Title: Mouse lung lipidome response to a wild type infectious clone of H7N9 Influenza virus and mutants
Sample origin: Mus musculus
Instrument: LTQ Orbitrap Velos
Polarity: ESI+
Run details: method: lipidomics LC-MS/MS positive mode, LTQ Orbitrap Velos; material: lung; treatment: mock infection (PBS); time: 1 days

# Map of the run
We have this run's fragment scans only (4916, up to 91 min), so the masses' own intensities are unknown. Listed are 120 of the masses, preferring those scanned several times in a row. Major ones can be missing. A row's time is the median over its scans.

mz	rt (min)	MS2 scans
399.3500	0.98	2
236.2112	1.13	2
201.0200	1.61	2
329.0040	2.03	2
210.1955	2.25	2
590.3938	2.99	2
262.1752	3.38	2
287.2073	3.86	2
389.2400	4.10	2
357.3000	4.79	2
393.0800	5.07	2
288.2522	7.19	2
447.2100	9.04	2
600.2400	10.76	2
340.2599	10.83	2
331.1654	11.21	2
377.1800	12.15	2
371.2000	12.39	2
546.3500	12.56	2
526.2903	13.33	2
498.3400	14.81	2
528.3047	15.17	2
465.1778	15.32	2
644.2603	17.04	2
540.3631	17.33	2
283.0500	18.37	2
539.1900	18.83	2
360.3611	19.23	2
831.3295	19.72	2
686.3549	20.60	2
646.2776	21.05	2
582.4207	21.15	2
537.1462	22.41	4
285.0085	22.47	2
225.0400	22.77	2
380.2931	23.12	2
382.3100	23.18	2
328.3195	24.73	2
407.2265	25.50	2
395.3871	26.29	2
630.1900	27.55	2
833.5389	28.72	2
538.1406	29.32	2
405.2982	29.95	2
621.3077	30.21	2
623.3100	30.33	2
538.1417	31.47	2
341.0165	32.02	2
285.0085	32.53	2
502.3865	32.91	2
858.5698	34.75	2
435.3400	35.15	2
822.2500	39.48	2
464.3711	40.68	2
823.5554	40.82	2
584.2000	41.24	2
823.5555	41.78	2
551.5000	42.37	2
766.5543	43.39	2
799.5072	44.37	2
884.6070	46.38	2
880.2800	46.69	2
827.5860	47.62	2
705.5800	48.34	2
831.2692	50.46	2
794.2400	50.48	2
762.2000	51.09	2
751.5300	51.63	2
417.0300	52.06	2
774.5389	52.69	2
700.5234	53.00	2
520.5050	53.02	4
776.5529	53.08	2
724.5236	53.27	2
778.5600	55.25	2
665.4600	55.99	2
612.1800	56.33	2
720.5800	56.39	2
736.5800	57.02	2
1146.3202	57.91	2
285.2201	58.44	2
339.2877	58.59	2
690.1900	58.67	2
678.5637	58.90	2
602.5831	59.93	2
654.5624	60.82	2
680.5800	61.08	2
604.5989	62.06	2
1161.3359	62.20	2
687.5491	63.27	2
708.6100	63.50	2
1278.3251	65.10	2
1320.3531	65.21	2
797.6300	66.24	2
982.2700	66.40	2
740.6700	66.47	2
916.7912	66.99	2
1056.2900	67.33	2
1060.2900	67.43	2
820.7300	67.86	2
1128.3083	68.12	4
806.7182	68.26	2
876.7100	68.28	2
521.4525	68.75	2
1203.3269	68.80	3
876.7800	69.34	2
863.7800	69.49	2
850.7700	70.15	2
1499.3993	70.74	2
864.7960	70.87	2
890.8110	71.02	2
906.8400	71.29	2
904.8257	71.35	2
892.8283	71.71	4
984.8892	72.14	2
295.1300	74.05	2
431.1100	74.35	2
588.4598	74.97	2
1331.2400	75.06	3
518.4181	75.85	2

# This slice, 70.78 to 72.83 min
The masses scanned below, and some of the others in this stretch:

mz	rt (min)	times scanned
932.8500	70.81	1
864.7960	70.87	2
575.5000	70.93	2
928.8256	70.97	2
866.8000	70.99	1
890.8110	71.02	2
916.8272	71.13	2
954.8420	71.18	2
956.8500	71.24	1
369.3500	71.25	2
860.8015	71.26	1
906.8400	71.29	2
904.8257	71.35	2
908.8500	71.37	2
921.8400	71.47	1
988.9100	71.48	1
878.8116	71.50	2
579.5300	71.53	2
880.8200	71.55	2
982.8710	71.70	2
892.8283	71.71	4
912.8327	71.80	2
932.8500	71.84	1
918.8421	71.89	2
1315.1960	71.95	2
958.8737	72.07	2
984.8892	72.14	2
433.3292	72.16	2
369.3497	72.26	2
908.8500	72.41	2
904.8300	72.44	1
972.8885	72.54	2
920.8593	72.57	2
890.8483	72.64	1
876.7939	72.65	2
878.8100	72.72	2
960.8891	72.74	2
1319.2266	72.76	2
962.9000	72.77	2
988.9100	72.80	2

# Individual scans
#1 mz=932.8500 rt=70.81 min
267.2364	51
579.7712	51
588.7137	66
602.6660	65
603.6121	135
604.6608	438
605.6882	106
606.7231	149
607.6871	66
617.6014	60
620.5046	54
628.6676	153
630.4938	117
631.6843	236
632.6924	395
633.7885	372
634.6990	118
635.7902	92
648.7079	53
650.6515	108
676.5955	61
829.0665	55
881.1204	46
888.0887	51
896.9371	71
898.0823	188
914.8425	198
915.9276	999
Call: Best ion formula, uncertain: C59H112NO6+. What was isolated is the M+2 isotope of that ion.

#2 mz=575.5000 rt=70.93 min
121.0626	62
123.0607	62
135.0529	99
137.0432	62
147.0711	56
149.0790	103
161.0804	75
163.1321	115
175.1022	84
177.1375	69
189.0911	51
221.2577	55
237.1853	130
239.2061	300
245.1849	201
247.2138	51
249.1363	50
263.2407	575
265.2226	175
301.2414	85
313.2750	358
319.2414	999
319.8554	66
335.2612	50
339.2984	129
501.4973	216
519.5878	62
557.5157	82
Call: Best ion formula, uncertain: C37H67O4+. Some main peaks are unassigned, so the spectrum may be mixed.

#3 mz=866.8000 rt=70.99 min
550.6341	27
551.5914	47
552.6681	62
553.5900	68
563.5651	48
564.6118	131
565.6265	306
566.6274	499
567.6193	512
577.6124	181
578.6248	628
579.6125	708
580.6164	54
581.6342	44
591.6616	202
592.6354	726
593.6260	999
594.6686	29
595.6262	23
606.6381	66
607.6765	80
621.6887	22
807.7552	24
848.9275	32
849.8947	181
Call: Best ion formula, uncertain: C54H106NO6+. What was isolated is the M+2 isotope of that ion.

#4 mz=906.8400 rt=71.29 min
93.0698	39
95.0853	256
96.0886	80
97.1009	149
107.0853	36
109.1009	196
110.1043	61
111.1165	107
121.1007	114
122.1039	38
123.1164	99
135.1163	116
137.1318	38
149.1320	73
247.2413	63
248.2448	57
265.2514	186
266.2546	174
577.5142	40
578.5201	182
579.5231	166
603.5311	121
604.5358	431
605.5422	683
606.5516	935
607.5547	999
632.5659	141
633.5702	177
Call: Best ion formula, uncertain: C57H110NO6+. What was isolated is the M+2 isotope of that ion.

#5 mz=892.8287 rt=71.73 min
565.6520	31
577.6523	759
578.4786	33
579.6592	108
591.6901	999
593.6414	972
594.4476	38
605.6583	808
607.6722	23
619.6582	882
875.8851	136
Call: Best ion formula, uncertain: C56H110NO6+. This scan alone may not settle the call.
Peaks:
- 605.6583 = C42H85O+

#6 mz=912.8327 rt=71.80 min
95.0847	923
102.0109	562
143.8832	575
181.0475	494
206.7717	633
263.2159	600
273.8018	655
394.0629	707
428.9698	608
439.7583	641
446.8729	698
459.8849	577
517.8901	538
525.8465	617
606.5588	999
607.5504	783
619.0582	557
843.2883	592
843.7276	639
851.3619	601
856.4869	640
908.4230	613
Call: Best ion formula, uncertain: C59H110NO5+.

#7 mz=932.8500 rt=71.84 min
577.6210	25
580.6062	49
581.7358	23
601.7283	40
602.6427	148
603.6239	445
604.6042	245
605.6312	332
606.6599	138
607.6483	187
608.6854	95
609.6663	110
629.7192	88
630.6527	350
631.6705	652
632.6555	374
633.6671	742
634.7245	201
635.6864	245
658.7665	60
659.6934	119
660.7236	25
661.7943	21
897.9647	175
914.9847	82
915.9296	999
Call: Best ion formula, uncertain: C59H112NO6+. What was isolated is the M+2 isotope of that ion.

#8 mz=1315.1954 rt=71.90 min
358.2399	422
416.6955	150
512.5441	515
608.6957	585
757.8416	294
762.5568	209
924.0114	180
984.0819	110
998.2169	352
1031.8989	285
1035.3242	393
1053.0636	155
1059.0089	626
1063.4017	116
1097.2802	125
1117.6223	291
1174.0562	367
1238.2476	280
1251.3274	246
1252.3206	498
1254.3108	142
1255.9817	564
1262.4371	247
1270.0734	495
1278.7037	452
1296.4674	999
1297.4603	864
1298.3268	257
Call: Best ion formula, uncertain: C90H156NO4+. Another ion of the same compound would help confirm this.

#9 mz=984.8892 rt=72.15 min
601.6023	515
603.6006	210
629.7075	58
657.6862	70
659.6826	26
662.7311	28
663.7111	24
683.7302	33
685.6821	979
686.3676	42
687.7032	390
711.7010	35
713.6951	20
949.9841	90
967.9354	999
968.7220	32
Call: Ion formula C63H118NO6+; adduct and structure open. This scan alone may not settle the call.

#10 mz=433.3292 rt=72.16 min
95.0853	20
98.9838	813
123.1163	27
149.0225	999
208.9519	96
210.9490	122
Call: Best ion formula, uncertain: C27H45O4+.
Structure candidates for C27H44O4 [M+H]+, most likely first:
- 0.16 2-O-decyl 1-O-nonyl benzene-1,2-dicarboxylate, CCCCCCCCCCOC(=O)c1ccccc1C(=O)OCCCCCCCCC
- 0.84 not listed
Peaks:
- 149.0225 = C8H5O3+

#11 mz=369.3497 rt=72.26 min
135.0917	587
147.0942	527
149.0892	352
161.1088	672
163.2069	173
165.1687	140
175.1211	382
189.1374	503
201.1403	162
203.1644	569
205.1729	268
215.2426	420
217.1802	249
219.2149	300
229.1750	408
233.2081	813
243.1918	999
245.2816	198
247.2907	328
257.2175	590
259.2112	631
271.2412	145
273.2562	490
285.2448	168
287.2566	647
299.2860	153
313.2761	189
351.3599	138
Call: Ion formula C27H45+; adduct and structure open. This scan alone may not settle the call. Some main peaks are unassigned, so the spectrum may be mixed.

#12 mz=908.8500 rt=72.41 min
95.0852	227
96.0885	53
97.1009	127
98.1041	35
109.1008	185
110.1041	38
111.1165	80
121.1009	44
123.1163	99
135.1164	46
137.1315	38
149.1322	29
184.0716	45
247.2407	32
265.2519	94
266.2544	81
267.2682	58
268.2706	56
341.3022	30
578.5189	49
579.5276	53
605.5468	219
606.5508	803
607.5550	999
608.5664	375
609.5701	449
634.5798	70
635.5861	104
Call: Ion formula C57H112NO6+; adduct and structure open. What was isolated is the M+2 isotope of that ion.

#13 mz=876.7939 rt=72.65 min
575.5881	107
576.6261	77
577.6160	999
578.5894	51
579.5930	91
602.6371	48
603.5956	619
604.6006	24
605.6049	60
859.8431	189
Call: Ion formula C55H106NO6+; adduct and structure open. Likely class: Glycerolipids. This scan alone may not settle the call.

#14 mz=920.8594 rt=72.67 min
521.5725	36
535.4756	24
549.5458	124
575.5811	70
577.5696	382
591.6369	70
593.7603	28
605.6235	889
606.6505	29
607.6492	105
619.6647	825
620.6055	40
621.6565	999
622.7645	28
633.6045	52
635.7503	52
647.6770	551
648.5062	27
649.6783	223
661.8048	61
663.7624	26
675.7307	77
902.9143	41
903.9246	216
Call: Best ion formula, uncertain: C58H114NO6+.

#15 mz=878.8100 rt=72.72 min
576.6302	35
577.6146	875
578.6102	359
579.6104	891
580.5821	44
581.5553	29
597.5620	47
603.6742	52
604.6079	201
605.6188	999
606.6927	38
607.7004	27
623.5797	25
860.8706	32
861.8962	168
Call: Ion formula C55H108NO6+; adduct and structure open. Likely class: Glycerolipids. This scan alone may not settle the call.
Peaks:
- 605.6188 = C41H81O2+

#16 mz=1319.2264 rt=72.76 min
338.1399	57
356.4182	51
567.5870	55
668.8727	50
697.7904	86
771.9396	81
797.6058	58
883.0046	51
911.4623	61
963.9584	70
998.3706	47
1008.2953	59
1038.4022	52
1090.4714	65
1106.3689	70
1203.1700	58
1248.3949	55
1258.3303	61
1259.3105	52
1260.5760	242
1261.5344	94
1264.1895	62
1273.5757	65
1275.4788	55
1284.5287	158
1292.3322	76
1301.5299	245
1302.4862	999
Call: Best ion formula, uncertain: C90H160NO4+. Another ion of the same compound would help confirm this. Some main peaks are unassigned, so the spectrum may be mixed.

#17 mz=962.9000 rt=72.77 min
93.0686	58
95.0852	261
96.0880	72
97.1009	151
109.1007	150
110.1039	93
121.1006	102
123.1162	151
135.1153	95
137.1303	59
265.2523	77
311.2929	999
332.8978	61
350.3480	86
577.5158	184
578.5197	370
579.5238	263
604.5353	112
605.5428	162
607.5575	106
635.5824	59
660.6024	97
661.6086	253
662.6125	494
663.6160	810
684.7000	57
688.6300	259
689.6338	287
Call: Best ion formula, uncertain: C61H118NO6+. Likely class: Glycerolipids. What was isolated is the M+2 isotope of that ion.

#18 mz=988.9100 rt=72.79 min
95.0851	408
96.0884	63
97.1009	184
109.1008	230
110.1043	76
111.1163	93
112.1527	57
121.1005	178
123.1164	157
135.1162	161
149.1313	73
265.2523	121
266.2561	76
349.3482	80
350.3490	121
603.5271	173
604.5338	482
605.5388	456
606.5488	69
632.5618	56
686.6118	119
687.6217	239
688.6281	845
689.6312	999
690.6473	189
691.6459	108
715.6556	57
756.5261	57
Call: Best ion formula, uncertain: C63H120NO6+. What was isolated is the M+2 isotope of that ion.

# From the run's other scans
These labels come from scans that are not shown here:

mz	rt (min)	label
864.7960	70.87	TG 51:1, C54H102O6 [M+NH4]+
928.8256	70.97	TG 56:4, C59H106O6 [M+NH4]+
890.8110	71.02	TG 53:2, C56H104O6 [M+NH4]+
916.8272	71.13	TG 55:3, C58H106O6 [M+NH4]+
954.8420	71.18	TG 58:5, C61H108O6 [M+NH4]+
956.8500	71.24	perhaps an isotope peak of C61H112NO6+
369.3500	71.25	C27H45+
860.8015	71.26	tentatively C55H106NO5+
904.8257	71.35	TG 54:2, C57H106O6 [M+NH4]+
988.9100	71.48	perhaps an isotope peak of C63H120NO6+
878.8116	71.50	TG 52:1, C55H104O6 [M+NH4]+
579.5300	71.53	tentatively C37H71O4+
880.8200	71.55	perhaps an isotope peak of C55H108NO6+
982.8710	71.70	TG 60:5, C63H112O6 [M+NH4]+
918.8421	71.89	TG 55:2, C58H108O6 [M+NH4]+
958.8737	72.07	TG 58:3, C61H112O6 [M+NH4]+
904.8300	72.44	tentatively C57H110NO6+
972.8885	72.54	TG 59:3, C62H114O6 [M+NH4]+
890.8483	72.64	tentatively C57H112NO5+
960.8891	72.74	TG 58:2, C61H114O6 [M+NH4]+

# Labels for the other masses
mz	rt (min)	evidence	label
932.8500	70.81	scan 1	perhaps an isotope peak of C59H112NO6+
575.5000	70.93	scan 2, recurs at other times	tentatively C37H67O4+ (the spectrum may be mixed) (perhaps background, or a peak's tail)
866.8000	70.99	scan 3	perhaps an isotope peak of C54H106NO6+
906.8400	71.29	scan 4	perhaps an isotope peak of C57H110NO6+
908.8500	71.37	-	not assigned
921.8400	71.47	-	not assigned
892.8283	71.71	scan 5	tentatively C56H110NO6+
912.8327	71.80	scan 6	tentatively C59H110NO5+
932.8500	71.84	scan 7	perhaps an isotope peak of C59H112NO6+
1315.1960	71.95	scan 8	tentatively C90H156NO4+
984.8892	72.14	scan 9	probably C63H118NO6+
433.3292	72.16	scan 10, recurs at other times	tentatively C27H45O4+ (perhaps background, or a peak's tail)
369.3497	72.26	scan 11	probably C27H45+ (the spectrum may be mixed)
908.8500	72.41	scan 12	perhaps an isotope peak of C57H112NO6+
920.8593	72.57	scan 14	tentatively C58H114NO6+
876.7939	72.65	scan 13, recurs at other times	probably C55H106NO6+ (perhaps background, or a peak's tail)
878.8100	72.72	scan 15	probably C55H108NO6+
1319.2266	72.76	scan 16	tentatively C90H160NO4+ (the spectrum may be mixed)
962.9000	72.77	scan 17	perhaps an isotope peak of C61H118NO6+
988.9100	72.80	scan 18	perhaps an isotope peak of C63H120NO6+